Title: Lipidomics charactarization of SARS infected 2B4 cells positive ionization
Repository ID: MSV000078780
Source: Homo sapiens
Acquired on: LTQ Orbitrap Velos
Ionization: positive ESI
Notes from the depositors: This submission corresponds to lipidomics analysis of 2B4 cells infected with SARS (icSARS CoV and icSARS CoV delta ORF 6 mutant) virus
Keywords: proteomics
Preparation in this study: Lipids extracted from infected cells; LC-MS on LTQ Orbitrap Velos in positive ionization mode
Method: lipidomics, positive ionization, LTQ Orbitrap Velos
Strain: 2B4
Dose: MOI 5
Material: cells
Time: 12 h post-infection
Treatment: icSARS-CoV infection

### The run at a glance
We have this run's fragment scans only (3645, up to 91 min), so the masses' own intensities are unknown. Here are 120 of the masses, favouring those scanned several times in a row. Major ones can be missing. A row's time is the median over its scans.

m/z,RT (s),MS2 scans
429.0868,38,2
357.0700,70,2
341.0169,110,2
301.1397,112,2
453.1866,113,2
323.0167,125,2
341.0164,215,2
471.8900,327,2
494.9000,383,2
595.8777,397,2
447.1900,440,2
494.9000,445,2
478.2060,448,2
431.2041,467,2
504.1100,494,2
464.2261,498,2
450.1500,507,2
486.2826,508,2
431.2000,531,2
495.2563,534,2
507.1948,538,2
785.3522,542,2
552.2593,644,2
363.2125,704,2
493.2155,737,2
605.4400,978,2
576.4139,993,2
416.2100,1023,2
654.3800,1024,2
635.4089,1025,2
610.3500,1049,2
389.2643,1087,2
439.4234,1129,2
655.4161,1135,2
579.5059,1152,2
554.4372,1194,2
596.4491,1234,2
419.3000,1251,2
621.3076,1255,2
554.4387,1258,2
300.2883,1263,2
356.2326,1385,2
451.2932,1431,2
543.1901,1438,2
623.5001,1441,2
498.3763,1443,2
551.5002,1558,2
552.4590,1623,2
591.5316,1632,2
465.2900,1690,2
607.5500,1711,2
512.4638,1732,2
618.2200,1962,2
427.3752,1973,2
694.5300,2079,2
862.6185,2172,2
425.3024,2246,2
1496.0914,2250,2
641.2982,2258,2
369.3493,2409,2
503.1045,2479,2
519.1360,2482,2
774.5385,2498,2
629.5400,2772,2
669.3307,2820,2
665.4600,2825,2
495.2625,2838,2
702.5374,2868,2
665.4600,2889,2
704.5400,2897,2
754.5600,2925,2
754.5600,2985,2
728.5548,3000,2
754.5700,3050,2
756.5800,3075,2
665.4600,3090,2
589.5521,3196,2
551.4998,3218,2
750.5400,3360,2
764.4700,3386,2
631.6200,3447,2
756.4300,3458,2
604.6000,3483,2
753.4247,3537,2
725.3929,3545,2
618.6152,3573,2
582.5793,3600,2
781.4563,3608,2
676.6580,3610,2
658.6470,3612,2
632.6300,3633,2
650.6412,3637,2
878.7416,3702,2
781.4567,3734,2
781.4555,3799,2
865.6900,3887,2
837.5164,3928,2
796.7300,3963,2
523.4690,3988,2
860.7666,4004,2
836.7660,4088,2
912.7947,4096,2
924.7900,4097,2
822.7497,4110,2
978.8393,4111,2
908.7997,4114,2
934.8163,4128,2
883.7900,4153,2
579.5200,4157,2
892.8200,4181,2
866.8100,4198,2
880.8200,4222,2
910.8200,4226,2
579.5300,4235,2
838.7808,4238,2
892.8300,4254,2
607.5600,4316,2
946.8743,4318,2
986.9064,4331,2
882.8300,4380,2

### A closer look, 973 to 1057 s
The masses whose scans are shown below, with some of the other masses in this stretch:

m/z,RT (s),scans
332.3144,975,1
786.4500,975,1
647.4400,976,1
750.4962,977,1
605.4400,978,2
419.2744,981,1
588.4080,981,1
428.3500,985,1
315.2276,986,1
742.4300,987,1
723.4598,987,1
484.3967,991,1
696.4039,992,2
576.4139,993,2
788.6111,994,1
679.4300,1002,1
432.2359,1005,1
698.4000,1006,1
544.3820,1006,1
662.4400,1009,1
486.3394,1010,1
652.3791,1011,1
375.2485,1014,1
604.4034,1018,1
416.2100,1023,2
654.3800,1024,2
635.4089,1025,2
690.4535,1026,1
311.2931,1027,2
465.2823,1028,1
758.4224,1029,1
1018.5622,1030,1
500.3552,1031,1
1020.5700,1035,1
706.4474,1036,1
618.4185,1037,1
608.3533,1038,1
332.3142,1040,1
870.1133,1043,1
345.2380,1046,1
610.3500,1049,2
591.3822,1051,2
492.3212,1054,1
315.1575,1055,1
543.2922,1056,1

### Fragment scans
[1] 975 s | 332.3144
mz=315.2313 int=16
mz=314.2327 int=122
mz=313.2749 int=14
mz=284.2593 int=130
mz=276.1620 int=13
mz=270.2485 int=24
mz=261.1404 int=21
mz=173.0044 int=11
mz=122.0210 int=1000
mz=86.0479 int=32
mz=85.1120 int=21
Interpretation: Ion formula probably C19H42NO3+. A better scan would help confirm this. Much of the strong signal is not assigned to this ion.

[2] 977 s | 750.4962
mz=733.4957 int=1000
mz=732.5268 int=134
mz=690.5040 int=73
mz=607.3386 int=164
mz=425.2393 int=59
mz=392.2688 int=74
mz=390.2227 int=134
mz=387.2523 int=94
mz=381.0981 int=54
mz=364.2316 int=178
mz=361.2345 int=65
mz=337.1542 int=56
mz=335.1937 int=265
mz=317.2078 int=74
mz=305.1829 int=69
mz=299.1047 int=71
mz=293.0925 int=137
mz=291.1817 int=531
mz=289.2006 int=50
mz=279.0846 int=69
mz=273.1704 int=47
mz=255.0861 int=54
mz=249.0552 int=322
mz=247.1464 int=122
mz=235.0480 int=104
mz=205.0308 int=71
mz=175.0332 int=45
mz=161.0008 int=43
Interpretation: Composition C38H72NO13+; not identified further. A better scan would help confirm this.
Peak assignments:
- 247.1464 C19H19+
- 255.0861 C12H15O6+
- 279.0846 C14H15O6+
- 289.2006 C15H29O5+
- 291.1817 C17H25NO3+•
- 299.1047 C21H15O2+
- 361.2345 C22H33O4+
- 364.2316 C17H34NO7+
- 387.2523 C24H35O4+
- 733.4957 C38H71NO12+•

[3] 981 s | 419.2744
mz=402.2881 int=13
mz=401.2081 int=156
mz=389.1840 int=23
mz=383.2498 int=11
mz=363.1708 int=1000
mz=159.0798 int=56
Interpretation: Composition C23H40NaO5+; not identified further. Another ion of the same compound would help confirm this. Much of the strong signal is not assigned to this ion.

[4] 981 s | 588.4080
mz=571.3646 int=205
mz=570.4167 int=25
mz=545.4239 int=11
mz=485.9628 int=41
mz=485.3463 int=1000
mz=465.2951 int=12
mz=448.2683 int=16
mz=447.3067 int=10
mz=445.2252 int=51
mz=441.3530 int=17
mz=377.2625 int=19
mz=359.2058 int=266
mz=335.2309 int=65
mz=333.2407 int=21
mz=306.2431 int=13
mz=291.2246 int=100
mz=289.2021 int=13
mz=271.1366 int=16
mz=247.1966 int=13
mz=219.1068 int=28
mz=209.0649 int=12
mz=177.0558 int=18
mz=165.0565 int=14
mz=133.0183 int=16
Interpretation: Ion C31H58NO9+, likely [M+NH4]+ of C31H54O9; structure open. A better scan would help confirm this.
Ranked candidates for C31H54O9 [M+NH4]+:
- CCCCCCCCCc1ccc(OCCOCCOCCOCCOCCOCCOCCC(=O)OC)cc1, p=0.34
- CCCCCCCCCc1ccc(OCCOCCOCCOCCOCCOCCOCCCC(=O)O)cc1, p=0.11
- none of these, p=0.55
Peak assignments:
- 359.2058 C18H31O7+
- 485.3463 C27H49O7+

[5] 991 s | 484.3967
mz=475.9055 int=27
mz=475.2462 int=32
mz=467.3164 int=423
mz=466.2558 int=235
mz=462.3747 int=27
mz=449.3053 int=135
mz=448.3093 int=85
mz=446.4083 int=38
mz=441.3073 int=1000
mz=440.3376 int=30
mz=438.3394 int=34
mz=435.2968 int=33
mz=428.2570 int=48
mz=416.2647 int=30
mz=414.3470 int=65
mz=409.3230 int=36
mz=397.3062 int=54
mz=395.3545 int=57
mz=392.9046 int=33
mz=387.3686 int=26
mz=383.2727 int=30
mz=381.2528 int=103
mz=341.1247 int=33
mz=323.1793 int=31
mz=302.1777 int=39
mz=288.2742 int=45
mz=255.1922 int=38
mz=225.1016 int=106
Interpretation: Ion formula probably C28H54NO5+. A better scan would help confirm this. Much of the strong signal is not assigned to this ion.

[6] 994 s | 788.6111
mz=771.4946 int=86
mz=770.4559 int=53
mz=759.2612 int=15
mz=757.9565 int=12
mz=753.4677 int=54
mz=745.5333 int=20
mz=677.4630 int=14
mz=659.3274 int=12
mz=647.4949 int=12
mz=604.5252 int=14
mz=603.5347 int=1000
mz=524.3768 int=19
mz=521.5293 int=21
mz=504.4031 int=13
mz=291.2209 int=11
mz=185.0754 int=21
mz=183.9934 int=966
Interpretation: Ion formula probably C44H87NO8P+. A better scan would help confirm this.

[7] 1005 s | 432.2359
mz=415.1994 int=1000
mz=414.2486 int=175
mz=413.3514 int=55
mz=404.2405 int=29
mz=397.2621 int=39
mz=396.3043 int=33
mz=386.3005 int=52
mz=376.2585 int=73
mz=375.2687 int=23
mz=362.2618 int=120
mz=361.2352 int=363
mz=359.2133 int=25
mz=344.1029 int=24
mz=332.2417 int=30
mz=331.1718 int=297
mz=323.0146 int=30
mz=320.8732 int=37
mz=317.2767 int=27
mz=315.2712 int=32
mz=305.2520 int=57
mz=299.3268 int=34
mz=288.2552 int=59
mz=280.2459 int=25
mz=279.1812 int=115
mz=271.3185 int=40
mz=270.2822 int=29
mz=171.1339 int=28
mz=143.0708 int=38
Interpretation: Ion formula probably C24H34NO6+. A better scan would help confirm this.

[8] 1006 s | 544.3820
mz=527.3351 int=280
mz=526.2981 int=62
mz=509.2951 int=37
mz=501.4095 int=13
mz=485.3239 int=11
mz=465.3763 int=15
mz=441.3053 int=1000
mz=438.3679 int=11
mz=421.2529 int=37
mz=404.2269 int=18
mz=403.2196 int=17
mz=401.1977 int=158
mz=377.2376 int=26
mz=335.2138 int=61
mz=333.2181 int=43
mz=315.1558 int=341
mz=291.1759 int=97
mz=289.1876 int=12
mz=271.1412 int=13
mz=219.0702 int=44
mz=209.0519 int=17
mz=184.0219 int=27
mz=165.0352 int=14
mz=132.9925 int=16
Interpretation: Ion formula probably C29H54NO8+. A better scan would help confirm this.
Peak assignments:
- 441.3053 C24H43NO6+•

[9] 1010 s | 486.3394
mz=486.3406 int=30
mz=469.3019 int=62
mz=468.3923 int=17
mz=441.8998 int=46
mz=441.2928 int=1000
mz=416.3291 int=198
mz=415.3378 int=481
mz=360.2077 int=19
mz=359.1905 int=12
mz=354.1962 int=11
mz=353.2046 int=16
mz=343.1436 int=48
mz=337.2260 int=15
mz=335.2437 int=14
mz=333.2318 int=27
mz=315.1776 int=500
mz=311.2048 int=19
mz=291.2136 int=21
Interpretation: Ion formula probably C26H48NO7+. A better scan would help confirm this. Much of the strong signal is not assigned to this ion.

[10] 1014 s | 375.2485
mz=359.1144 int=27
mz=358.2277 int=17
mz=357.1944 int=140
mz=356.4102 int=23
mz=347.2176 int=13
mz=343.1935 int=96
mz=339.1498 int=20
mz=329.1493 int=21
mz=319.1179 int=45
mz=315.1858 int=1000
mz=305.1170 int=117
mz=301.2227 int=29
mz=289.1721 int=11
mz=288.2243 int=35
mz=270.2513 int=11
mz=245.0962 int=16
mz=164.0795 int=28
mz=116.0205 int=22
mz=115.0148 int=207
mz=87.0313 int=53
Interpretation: Ion formula probably C21H36NaO4+. Another ion of the same compound would help confirm this. Much of the strong signal is not assigned to this ion.

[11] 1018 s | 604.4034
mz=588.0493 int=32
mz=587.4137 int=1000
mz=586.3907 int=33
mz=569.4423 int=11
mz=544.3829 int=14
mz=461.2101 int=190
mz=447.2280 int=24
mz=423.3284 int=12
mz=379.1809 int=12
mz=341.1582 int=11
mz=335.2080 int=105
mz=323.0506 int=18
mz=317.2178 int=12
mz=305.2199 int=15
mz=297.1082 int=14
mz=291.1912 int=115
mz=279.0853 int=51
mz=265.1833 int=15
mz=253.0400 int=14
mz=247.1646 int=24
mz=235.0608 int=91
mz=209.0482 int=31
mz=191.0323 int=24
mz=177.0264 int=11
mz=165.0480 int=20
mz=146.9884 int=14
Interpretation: Ion formula probably C31H58NO10+. A better scan would help confirm this. Much of the strong signal is not assigned to this ion.

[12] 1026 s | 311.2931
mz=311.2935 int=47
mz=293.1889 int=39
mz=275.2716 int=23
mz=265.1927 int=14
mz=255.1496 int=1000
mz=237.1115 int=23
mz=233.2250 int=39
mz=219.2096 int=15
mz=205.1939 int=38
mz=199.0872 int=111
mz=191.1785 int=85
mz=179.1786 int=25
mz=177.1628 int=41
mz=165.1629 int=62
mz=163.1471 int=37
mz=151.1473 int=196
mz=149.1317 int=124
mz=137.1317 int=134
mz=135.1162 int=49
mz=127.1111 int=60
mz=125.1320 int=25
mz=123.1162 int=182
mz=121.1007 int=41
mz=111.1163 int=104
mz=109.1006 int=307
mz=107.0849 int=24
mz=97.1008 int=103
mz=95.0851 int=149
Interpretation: Ion C20H39O2+, likely [M+H]+ of C20H38O2; structure open.
Peak assignments:
- 95.0851 C7H11+
- 97.1008 C7H13+
- 109.1006 C8H13+
- 111.1163 C8H15+
- 121.1007 C9H13+
- 123.1162 C9H15+
- 127.1111 C8H15O+
- 135.1162 C10H15+
- 137.1317 C10H17+
- 149.1317 C11H17+
- 151.1473 C11H19+
- 165.1629 C12H21+
- 311.2935 C20H39O2+ precursor

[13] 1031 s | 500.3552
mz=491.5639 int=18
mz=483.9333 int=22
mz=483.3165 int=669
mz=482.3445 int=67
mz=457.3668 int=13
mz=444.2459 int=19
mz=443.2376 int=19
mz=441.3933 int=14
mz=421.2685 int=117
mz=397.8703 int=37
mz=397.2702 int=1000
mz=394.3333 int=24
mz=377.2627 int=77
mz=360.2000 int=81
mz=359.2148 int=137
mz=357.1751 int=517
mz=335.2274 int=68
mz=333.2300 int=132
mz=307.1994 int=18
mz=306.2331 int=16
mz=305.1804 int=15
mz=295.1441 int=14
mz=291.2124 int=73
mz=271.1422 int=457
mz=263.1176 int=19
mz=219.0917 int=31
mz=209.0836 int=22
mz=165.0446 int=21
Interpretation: Ion formula probably C27H50NO7+. A better scan would help confirm this.

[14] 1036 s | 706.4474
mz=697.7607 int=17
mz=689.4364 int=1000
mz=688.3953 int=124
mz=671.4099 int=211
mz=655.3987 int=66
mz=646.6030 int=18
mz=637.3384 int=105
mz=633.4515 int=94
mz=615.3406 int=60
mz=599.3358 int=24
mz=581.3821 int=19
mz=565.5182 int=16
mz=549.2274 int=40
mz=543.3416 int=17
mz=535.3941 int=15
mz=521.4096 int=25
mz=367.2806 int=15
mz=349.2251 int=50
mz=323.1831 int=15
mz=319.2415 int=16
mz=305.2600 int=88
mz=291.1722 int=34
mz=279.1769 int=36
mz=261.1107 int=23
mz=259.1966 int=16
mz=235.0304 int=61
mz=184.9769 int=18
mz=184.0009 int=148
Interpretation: Ion formula probably C39H64NO10+. Much of the strong signal is not assigned to this ion.

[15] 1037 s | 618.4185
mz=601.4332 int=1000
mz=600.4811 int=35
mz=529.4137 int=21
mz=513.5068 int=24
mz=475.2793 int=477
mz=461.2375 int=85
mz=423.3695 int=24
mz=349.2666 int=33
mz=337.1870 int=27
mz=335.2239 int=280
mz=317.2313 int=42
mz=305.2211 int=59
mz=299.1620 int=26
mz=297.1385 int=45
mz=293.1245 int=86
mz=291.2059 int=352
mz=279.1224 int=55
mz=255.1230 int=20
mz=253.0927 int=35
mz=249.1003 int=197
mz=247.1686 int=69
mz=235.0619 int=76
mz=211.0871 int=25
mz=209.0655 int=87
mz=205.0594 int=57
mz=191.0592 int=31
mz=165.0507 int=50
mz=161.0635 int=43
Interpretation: Composition C32H60NO10+; not identified further. A better scan would help confirm this.

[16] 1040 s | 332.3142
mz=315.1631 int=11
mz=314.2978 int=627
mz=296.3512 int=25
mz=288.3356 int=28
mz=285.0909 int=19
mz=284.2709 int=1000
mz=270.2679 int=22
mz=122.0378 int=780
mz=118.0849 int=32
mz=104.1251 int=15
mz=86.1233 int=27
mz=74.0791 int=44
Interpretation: Ion formula probably C19H42NO3+. A better scan would help confirm this.

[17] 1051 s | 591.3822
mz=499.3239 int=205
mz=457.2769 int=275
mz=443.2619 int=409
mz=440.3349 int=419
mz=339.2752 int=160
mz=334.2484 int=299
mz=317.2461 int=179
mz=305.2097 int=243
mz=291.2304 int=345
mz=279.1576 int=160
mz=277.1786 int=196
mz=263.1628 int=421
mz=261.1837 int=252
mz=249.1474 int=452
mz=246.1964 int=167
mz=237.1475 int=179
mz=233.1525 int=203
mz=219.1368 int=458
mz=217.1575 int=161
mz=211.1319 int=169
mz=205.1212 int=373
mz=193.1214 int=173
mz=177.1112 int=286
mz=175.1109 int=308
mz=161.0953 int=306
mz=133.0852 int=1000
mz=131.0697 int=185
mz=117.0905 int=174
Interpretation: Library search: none. Ranked ion formulas (unconfirmed): C29H55N2O10+, score 0.51. Top candidate: [M+NH4]+ of C29H51NO10. Assuming C29H55N2O10+: assigned ions: 499.3239 C27H47O8+, 457.2769 C24H41O8+, 443.2619 C23H39O8+, 440.3349 C25H46NO5+, 317.2461 C21H33O2+, 305.2097 C19H29O3+, 291.2304 C19H31O2+, 279.1576 C16H23O4+, 277.1786 C17H25O3+, 263.1628 C16H23O3+, 261.1837 C17H25O2+, 249.1474 C15H21O3+, 237.1475 C14H21O3+, 233.1525 C15H21O2+, 219.1368 C14H19O2+, 217.1575 C15H21O+, 211.1319 C12H19O3+, 205.1212 C13H17O2+, 193.1214 C12H17O2+, 177.1112 C8H17O4+, 175.1109 C12H15O+, 161.0953 C11H13O+, 133.0852 C6H13O3+, 131.0697 C6H11O3+, 117.0905 C6H13O2+.

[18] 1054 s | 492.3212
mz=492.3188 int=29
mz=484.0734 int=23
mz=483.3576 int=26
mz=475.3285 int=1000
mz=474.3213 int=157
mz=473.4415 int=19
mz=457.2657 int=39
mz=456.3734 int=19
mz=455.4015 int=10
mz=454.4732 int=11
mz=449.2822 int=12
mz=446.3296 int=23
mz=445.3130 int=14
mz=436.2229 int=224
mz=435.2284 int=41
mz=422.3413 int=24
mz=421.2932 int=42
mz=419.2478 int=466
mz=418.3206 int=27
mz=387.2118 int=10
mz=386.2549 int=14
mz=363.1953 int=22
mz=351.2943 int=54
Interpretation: Ion formula probably C28H47NO4P+. A better scan would help confirm this. Much of the strong signal is not assigned to this ion.

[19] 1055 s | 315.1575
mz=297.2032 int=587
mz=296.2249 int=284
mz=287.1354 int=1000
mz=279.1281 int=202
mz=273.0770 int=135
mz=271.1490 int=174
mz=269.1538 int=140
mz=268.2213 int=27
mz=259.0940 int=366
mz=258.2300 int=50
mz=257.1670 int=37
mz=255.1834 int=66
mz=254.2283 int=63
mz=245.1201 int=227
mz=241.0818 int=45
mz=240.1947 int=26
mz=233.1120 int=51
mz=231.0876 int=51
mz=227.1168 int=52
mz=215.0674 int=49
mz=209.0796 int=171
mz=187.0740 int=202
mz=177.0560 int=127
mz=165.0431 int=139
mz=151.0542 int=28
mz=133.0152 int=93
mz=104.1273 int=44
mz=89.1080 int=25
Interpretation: Ion formula probably C19H23O4+. A better scan would help confirm this.

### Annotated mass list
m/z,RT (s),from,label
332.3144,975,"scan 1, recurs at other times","tentatively C19H42NO3+ (the spectrum may be mixed) (perhaps background, or a peak's tail)"
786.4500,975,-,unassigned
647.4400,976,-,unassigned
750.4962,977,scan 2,probably C38H72NO13+
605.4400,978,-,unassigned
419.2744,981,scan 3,probably C23H40NaO5+ (the spectrum may be mixed)
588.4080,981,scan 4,"probably C31H54O9 [M+NH4]+, in a PEG-type series, so probably a contaminant"
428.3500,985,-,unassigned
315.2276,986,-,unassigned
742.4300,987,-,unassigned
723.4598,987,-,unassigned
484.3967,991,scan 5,tentatively C28H54NO5+ (the spectrum may be mixed)
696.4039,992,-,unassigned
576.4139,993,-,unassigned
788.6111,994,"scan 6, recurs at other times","tentatively C44H87NO8P+ (perhaps background, or a peak's tail)"
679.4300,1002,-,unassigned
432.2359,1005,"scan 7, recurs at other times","tentatively C24H34NO6+ (perhaps background, or a peak's tail)"
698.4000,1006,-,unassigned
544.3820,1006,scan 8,"tentatively C29H54NO8+, in a PEG-type series, so probably a contaminant"
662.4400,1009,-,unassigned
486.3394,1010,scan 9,tentatively C26H48NO7+ (the spectrum may be mixed)
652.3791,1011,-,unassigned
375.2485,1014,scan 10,tentatively C21H36NaO4+ (the spectrum may be mixed)
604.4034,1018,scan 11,tentatively C31H58NO10+ (the spectrum may be mixed)
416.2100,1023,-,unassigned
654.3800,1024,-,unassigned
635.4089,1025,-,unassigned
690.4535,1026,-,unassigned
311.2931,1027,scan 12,probably C20H38O2 [M+H]+
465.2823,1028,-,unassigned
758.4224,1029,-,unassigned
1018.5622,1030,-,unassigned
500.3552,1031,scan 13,"tentatively C27H50NO7+, in a PEG-type series, so probably a contaminant"
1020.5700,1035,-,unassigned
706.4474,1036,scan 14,tentatively C39H64NO10+ (the spectrum may be mixed)
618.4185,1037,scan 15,probably C32H60NO10+
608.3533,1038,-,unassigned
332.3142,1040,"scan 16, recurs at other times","tentatively C19H42NO3+ (perhaps background, or a peak's tail)"
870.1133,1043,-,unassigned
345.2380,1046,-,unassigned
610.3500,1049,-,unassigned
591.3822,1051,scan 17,unassigned
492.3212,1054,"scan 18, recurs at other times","tentatively C28H47NO4P+ (the spectrum may be mixed) (perhaps background, or a peak's tail)"
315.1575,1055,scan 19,tentatively C19H23O4+
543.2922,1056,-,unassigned